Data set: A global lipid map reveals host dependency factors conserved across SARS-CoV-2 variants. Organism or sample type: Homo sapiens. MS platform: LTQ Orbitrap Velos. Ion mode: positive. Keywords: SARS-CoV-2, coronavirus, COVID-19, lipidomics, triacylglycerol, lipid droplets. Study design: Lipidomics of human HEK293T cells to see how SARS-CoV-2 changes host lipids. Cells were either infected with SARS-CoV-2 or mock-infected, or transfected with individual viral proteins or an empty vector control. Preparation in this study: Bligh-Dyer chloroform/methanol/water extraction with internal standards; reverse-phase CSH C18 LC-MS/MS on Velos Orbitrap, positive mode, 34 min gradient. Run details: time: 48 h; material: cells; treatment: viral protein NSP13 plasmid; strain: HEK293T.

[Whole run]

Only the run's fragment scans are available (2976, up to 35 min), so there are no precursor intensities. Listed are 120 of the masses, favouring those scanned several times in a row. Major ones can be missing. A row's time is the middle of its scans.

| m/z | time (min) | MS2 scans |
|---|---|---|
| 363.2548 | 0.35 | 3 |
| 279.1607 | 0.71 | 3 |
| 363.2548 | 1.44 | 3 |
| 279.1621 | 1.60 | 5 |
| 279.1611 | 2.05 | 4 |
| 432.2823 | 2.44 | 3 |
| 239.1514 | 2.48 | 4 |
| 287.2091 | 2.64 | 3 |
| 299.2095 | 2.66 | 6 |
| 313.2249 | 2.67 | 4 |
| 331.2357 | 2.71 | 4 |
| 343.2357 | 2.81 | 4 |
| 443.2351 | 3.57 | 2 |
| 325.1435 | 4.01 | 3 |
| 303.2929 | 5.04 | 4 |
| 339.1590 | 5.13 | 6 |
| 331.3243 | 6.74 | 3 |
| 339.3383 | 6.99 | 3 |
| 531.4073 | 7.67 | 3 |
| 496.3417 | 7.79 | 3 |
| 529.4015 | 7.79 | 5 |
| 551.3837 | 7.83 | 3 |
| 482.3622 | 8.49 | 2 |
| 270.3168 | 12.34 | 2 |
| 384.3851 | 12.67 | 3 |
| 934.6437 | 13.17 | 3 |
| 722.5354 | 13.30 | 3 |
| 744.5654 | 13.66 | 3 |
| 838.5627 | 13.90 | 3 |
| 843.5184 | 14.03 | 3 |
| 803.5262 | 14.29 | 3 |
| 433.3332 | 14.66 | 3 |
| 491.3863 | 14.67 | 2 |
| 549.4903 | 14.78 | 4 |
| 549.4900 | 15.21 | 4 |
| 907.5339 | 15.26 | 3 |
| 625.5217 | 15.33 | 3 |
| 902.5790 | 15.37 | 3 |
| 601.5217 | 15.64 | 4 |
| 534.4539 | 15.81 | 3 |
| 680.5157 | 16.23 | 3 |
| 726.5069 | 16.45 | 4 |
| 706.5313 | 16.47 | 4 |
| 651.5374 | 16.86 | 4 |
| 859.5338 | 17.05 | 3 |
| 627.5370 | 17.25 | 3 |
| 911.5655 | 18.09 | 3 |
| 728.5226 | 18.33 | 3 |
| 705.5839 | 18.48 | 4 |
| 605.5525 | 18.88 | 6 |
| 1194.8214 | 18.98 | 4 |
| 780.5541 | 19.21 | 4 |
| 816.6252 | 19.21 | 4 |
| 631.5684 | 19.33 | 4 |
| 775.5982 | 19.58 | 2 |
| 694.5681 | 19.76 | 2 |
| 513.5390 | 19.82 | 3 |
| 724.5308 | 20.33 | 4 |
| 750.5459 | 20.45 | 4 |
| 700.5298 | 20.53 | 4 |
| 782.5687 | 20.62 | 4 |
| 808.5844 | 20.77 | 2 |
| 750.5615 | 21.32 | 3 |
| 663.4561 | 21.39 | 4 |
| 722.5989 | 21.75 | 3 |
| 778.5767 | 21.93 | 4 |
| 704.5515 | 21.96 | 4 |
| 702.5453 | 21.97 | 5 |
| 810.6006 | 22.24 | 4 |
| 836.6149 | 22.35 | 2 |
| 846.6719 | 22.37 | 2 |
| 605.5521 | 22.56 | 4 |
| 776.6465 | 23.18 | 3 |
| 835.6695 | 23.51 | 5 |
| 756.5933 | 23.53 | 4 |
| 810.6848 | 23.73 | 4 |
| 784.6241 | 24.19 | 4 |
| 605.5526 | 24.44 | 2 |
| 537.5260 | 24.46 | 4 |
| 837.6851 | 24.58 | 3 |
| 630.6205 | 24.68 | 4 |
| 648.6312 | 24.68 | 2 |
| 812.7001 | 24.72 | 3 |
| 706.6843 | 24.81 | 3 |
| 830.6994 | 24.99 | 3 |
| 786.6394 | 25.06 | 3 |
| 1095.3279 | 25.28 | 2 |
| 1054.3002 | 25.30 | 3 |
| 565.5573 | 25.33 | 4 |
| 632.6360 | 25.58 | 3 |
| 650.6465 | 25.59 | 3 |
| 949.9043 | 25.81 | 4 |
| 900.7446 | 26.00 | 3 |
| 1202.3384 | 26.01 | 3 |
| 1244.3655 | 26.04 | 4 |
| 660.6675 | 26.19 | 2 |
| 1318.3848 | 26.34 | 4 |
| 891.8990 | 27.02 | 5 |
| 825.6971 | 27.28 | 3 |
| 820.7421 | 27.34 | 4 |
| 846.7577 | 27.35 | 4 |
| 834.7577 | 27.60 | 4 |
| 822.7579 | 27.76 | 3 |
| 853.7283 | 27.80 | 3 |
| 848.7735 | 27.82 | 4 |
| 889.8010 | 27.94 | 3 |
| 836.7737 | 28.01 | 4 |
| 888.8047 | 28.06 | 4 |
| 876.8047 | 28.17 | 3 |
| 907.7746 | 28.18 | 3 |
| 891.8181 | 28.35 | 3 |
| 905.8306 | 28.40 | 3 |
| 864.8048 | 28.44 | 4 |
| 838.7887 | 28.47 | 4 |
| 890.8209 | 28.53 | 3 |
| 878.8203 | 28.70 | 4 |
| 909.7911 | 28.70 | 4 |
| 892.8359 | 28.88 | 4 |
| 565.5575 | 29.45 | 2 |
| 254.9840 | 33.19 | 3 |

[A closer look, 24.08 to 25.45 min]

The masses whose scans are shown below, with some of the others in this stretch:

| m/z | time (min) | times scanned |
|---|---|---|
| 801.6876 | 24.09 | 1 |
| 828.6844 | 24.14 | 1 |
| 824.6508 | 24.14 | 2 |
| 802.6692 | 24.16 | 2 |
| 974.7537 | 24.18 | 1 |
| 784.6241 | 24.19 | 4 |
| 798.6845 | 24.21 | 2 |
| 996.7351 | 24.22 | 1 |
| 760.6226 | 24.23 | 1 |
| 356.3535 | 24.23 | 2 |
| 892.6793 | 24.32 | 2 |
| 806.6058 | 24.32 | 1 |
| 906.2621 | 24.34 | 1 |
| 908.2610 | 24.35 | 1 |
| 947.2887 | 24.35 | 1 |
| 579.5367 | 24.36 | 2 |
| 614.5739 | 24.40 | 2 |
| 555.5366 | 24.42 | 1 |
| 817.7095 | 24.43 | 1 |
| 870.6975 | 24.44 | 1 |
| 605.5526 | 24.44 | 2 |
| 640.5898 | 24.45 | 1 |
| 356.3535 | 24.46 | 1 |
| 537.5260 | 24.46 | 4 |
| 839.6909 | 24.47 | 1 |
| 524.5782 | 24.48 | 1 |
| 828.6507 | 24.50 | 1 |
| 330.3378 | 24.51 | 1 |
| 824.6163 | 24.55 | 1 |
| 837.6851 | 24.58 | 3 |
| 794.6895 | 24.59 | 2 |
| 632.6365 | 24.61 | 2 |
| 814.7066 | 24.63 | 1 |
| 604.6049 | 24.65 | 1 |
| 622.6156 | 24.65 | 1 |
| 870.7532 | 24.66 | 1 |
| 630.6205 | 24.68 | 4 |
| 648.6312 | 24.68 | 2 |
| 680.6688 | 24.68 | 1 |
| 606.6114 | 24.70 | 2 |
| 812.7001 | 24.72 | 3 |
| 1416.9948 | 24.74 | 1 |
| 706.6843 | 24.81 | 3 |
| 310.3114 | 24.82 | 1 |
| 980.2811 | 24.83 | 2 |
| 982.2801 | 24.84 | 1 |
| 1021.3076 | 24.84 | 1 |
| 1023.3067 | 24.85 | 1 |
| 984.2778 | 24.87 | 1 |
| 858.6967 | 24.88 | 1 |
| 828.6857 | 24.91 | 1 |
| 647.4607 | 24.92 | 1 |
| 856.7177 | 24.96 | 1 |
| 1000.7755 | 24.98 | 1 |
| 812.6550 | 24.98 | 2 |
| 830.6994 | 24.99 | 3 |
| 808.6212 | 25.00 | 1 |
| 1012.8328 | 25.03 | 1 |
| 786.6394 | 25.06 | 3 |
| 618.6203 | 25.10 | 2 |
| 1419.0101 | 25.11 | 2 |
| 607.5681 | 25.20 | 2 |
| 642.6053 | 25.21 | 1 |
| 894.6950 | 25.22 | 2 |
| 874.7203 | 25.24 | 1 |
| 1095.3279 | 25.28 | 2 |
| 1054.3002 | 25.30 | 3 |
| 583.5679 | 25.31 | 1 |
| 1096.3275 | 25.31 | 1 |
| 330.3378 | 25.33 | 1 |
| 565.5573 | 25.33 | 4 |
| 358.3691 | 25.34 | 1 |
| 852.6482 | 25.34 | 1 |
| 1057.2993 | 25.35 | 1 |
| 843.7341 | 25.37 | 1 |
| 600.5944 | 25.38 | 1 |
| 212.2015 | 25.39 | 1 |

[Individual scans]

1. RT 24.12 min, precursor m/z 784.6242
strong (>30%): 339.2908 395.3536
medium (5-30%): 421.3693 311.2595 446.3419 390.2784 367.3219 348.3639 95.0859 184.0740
[M+H]+ of PE O-40:3, C45H86NO7P.
Assigned peaks: 446.3419 C24H49NO4P+ | 421.3693 C27H49O3+ | 395.3536 C25H47O3+ | 390.2784 C20H41NO4P+ | 367.3219 C23H43O3+ | 348.3639 C24H46N+ | 339.2908 C21H39O3+ | 311.2595 C19H35O3+ | 184.0740 C5H15NO4P+ | 95.0859 C7H11+

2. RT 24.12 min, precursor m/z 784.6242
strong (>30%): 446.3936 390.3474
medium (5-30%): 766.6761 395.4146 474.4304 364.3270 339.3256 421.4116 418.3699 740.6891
Tentative composition C45H87NO7P+. A better scan would help confirm this.
Assigned peaks: 418.3699 C27H48NO2+

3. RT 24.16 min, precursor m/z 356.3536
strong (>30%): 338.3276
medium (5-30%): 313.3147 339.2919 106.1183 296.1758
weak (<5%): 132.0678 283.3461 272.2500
Ion formula C22H46NO2+; adduct and structure open. Much of the strong signal is not assigned to this ion.

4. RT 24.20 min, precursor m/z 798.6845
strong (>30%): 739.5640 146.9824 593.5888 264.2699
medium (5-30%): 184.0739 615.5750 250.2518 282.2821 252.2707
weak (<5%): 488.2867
[M+H]+ of HexCer 18:1;O2/23:0, C47H91NO8 (rule-based lipid annotation).
Assigned peaks: 593.5888 C39H77O3+ | 264.2699 C18H34N+

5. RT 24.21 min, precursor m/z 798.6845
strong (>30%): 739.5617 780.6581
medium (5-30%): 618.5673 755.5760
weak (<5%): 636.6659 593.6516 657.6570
Tentative composition C47H92NO8+. Much of the strong signal is not assigned to this ion.

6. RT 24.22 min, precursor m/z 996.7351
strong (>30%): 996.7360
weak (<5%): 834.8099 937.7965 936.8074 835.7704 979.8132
Tentative composition C54H103NNaO13+. A better scan would help confirm this.

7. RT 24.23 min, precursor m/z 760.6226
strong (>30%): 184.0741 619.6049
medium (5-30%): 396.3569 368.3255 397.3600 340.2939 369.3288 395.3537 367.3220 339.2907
Ion formula C43H87NO7P+; adduct and structure open. Class: Glycerophospholipids.
Assigned peaks: 619.6049 C41H79O3+ (C2H8NO4P lost) | 395.3537 C25H47O3+ | 367.3220 C23H43O3+ | 339.2907 C21H39O3+ | 184.0741 C5H15NO4P+

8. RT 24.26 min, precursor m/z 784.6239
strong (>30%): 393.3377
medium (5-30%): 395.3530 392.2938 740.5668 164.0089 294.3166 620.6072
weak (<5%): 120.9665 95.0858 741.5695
Ion C45H87NO7P+, likely [M+H]+ of C45H86NO7P; structure open.
Assigned peaks: 395.3530 C25H47O3+ | 393.3377 C25H45O3+ | 392.2938 C20H43NO4P+ | 294.3166 C20H40N+ | 95.0858 C7H11+

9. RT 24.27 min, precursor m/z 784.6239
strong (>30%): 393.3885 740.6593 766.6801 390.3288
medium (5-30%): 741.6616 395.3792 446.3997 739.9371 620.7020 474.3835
Tentative composition C45H87NO7P+. A better scan would help confirm this. Much of the strong signal is not assigned to this ion.

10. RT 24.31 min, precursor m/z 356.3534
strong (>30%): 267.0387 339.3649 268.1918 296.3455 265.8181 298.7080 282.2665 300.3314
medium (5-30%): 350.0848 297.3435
Ion formula C22H46NO2+; adduct and structure open. Much of the strong signal is not assigned to this ion.

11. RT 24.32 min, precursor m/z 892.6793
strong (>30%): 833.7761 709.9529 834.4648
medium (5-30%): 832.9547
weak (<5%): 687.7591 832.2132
Ion formula C50H96NNaO8P+; adduct and structure open. A better scan would help confirm this. Much of the strong signal is not assigned to this ion.

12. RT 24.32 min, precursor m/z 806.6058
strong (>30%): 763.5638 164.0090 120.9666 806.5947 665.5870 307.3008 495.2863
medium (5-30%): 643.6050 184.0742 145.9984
Tentative composition C45H86NNaO7P+. Class: Glycerophospholipids.
Assigned peaks: 763.5638 C43H81NaO7P+ (C2H5N lost) | 665.5870 C43H78NaO3+ (C2H8NO4P lost) | 495.2863 C25H45NaO6P+ | 307.3008 C21H39O+ | 164.0090 C2H8NNaO4P+ | 145.9984 C2H6NNaO3P+

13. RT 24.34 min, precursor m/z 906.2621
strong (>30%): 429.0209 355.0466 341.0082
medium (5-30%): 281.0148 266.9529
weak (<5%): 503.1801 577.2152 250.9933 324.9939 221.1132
Reads as siloxane background ion. A better scan would help confirm this.

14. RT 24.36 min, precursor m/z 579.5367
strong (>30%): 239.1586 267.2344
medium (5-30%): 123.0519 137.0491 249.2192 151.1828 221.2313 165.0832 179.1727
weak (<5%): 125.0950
Tentative composition C37H71O4+.

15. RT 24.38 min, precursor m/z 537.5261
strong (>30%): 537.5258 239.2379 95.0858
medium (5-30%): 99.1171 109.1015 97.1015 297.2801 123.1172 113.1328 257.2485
Tentative formulas, best first: C35H69O3+, score 0.89. If right, neutral C35H68O3, [M+H]+. If C35H69O3+: fragment formulas: 297.2801 C19H37O2+, 257.2485 C16H33O2+, 239.2379 C16H31O+, 123.1172 C9H15+, 113.1328 C8H17+, 109.1015 C8H13+, 99.1171 C7H15+, 97.1015 C7H13+, 95.0858 C7H11+. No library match.

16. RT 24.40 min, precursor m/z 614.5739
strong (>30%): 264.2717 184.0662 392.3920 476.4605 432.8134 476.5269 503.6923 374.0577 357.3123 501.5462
Tentative composition C37H76NO5+. A better scan would help confirm this.

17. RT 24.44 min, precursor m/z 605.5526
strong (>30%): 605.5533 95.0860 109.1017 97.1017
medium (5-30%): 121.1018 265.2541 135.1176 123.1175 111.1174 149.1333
Ion C39H73O4+, likely [M+H-H2O]+ of C39H74O5; structure open. Class: Glycerolipids.
Assigned peaks: 605.5533 C39H73O4+ (precursor) | 265.2541 C18H33O+ | 149.1333 C11H17+ | 135.1176 C10H15+ | 123.1175 C9H15+ | 121.1018 C9H13+ | 111.1174 C8H15+ | 109.1017 C8H13+ | 97.1017 C7H13+ | 95.0860 C7H11+

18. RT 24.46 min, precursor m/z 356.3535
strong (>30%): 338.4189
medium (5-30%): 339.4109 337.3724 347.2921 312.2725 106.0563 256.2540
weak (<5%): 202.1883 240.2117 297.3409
Tentative composition C22H46NO2+. Much of the strong signal is not assigned to this ion.

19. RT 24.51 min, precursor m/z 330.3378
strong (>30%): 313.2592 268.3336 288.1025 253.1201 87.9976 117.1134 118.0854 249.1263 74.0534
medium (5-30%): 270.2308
Tentative composition C20H44NO2+. Much of the strong signal is not assigned to this ion.

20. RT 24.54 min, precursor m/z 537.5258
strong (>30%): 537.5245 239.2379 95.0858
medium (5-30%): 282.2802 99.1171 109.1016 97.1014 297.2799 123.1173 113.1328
By mass alone: 123.1173 C9H15+, 113.1328 C8H17+, 109.1016 C8H13+, 99.1171 C7H15+, 97.1014 C7H13+, 95.0858 C7H11+. No formula scored well. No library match.

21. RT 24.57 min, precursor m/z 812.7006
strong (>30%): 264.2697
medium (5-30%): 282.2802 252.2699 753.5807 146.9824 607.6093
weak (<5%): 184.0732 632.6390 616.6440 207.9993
hexosylceramide; HexCer 18:1;O2/24:0; C48H93NO8; [M+H]+.
Assigned peaks: 632.6390 C42H82NO2+ (C6H12O6 lost) | 282.2802 C18H36NO+ | 264.2697 C18H34N+ | 252.2699 C17H34N+

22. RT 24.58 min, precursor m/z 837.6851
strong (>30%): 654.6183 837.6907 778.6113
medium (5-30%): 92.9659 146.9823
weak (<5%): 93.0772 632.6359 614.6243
Likely the lipid SM 42:1;O2 (C47H95N2O6P, [M+Na]+).
Assigned peaks: 837.6907 C47H95N2NaO6P+ (precursor) | 778.6113 C44H86NNaO6P+ (C3H9N lost) | 654.6183 C42H81NNaO2+ (C5H14NO4P lost) | 146.9823 C2H5NaO4P+

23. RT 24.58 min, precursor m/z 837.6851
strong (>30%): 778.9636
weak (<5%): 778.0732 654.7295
Ion formula C47H95N2NaO6P+; adduct and structure open. A better scan would help confirm this.

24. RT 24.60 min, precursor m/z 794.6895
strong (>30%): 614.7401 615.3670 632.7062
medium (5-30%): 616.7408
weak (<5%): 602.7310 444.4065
Tentative composition C48H92NO7+. Much of the strong signal is not assigned to this ion.

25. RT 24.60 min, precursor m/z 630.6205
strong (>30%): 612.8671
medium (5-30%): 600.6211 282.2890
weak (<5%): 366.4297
Reads as inorganic or metal-containing ion.

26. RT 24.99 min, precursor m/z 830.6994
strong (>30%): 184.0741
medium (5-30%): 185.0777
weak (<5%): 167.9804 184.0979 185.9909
Level 3: PC O-40:1 | C48H96NO7P | [M+H]+.
Assigned peaks: 184.0741 C5H15NO4P+

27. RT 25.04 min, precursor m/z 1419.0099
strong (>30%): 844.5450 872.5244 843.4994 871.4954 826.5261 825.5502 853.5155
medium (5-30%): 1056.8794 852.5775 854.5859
Tentative composition C77H146NO17P2+. Much of the strong signal is not assigned to this ion.

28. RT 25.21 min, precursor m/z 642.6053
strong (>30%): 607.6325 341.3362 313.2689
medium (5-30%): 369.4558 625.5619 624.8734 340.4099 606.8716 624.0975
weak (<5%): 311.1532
Tentative composition C39H80NO5+. Much of the strong signal is not assigned to this ion.

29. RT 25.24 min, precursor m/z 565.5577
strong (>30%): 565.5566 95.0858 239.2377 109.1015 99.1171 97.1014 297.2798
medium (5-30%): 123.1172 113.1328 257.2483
Tentative formulas, best first: C37H73O3+, score 0.84. If right, neutral C37H72O3, [M+H]+. If C37H73O3+: fragments: 297.2798 C19H37O2+, 257.2483 C16H33O2+, 239.2377 C16H31O+, 123.1172 C9H15+, 113.1328 C8H17+, 109.1015 C8H13+, 99.1171 C7H15+, 97.1014 C7H13+, 95.0858 C7H11+. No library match.

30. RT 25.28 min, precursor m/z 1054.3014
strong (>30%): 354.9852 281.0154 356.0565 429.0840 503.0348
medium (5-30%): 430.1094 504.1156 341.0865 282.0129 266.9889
Reads as siloxane background ion. A better scan would help confirm this.

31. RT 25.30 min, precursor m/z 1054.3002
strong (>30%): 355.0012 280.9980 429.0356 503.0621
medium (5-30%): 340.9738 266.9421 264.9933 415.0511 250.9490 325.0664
Reads as siloxane background ion. A better scan would help confirm this.

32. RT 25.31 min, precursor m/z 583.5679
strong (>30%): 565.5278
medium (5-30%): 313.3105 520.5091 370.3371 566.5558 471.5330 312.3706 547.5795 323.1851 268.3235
Ion formula C37H75O4+; adduct and structure open. A better scan would help confirm this. Much of the strong signal is not assigned to this ion.

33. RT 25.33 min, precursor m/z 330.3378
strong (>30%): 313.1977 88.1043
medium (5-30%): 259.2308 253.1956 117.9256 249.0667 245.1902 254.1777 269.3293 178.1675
Tentative composition C20H44NO2+. Much of the strong signal is not assigned to this ion.

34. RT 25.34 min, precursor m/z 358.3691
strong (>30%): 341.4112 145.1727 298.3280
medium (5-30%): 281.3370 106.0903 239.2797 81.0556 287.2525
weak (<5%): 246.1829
Tentative composition C22H48NO2+. Much of the strong signal is not assigned to this ion.

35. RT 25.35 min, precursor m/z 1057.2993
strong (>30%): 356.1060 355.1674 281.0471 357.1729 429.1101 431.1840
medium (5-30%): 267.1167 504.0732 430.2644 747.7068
Reads as siloxane background ion. A better scan would help confirm this.

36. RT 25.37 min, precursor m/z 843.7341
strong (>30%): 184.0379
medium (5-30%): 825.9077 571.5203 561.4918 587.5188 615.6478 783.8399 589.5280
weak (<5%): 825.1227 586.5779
A weak lead: SM 44:1;O2, C49H100N2O6P, [M]+.
Assigned peaks: 615.6478 C43H83O+ | 587.5188 C35H72O4P+ | 184.0379 C4H11NO5P+

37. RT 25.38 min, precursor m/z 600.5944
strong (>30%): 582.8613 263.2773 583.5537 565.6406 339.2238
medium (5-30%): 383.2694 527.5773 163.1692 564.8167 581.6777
Tentative composition C37H78NO4+. A better scan would help confirm this.

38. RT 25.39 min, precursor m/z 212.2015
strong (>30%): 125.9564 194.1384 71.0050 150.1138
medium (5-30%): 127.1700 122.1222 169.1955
Tentative composition C13H26NO+. Much of the strong signal is not assigned to this ion.

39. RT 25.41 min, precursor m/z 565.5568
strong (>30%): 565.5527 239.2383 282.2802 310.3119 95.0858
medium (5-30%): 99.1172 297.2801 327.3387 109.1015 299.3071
By mass alone: 109.1015 C8H13+, 99.1172 C7H15+, 95.0858 C7H11+. No formula scored well. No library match.

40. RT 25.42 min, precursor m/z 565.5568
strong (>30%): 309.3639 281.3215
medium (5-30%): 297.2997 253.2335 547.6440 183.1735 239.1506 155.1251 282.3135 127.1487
By mass alone: 127.1487 C9H19+. No formula scored well. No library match.

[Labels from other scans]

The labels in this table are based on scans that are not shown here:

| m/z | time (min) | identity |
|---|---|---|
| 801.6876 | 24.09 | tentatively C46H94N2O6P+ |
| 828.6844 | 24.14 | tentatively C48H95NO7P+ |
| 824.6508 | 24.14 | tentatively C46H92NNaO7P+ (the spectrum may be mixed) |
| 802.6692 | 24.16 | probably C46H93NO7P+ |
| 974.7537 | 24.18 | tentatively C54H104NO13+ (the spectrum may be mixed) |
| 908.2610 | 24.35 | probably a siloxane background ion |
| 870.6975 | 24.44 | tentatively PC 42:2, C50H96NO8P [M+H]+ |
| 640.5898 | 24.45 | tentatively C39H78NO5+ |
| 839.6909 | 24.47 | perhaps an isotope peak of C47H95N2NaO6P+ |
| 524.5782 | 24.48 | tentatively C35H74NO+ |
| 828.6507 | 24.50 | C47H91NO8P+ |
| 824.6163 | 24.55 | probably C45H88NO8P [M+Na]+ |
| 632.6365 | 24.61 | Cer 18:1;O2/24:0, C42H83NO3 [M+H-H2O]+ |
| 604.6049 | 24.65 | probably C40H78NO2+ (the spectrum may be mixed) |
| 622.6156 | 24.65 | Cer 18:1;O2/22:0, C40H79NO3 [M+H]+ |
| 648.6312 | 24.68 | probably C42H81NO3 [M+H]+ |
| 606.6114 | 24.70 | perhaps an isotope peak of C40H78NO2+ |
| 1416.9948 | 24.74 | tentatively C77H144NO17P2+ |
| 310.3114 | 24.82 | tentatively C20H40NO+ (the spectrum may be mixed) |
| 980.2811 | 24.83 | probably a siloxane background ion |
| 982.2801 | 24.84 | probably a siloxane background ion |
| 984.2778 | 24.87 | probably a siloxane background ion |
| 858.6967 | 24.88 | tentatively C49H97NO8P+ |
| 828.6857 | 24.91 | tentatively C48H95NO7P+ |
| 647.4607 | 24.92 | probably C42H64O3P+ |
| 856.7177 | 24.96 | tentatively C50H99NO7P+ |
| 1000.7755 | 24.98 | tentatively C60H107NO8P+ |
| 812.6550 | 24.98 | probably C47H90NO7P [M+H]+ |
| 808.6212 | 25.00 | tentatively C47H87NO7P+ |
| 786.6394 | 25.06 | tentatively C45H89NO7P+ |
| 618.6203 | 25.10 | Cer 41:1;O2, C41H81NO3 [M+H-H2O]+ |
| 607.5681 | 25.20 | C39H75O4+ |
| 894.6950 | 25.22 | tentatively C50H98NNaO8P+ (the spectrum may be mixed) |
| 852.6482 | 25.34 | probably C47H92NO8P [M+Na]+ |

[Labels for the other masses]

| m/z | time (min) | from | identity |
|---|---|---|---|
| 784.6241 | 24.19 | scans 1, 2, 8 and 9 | PE O-40:3, C45H86NO7P [M+H]+ |
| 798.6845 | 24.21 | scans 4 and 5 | HexCer 18:1;O2/23:0, C47H91NO8 [M+H]+ |
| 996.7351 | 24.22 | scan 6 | tentatively C54H103NNaO13+ |
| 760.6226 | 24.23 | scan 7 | C43H87NO7P+ |
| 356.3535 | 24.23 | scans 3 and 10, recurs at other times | probably C22H46NO2+ (the spectrum may be mixed) (perhaps background, or a peak's tail) |
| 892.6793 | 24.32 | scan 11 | probably C50H96NNaO8P+ (the spectrum may be mixed) |
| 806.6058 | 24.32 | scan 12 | tentatively C45H86NNaO7P+ |
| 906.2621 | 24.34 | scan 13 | probably a siloxane background ion |
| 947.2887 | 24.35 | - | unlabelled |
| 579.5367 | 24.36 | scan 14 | tentatively C37H71O4+ |
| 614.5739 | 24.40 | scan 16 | tentatively C37H76NO5+ |
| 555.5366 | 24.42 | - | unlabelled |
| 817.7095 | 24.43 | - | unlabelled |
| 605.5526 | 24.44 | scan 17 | probably C39H74O5 [M+H-H2O]+ |
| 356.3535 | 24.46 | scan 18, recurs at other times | tentatively C22H46NO2+ (the spectrum may be mixed) (perhaps background, or a peak's tail) |
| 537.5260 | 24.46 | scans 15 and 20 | unlabelled |
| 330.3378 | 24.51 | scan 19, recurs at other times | tentatively C20H44NO2+ (the spectrum may be mixed) (perhaps background, or a peak's tail) |
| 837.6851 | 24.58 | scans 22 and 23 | likely SM 42:1;O2, C47H95N2O6P [M+Na]+ |
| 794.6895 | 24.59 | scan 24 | tentatively C48H92NO7+ (the spectrum may be mixed) |
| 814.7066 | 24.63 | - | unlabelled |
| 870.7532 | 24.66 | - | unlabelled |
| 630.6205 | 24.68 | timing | probably [M+H-H2O]+ of the molecule that gives 648.6312 (C42H81NO3) |
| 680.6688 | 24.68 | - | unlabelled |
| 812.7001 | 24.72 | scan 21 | HexCer 18:1;O2/24:0, C48H93NO8 [M+H]+ |
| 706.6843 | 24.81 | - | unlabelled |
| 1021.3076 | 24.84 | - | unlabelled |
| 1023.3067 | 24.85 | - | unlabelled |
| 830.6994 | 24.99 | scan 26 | PC O-40:1, C48H96NO7P [M+H]+ |
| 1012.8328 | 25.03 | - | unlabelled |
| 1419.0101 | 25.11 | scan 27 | tentatively C77H146NO17P2+ (the spectrum may be mixed) |
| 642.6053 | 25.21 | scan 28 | tentatively C39H80NO5+ (the spectrum may be mixed) |
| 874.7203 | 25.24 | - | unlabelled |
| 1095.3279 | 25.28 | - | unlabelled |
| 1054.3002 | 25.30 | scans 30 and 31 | probably a siloxane background ion |
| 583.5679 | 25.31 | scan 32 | probably C37H75O4+ (the spectrum may be mixed) |
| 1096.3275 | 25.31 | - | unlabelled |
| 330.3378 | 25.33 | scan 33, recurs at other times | tentatively C20H44NO2+ (the spectrum may be mixed) (perhaps background, or a peak's tail) |
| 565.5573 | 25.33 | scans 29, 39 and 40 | unlabelled |
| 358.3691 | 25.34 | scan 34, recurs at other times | tentatively C22H48NO2+ (the spectrum may be mixed) (perhaps background, or a peak's tail) |
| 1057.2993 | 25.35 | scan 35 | probably a siloxane background ion |
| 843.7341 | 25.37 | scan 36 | tentatively SM 44:1;O2, C49H100N2O6P [M]+ |
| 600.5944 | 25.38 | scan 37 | tentatively C37H78NO4+ |
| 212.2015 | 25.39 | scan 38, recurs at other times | tentatively C13H26NO+ (the spectrum may be mixed) (perhaps background, or a peak's tail) |

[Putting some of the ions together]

- At 24.68 min, 2 masses probably come from one molecule, C42H81NO3: 648.6312 [M+H]+ and 630.6205 [M+H-H2O]+.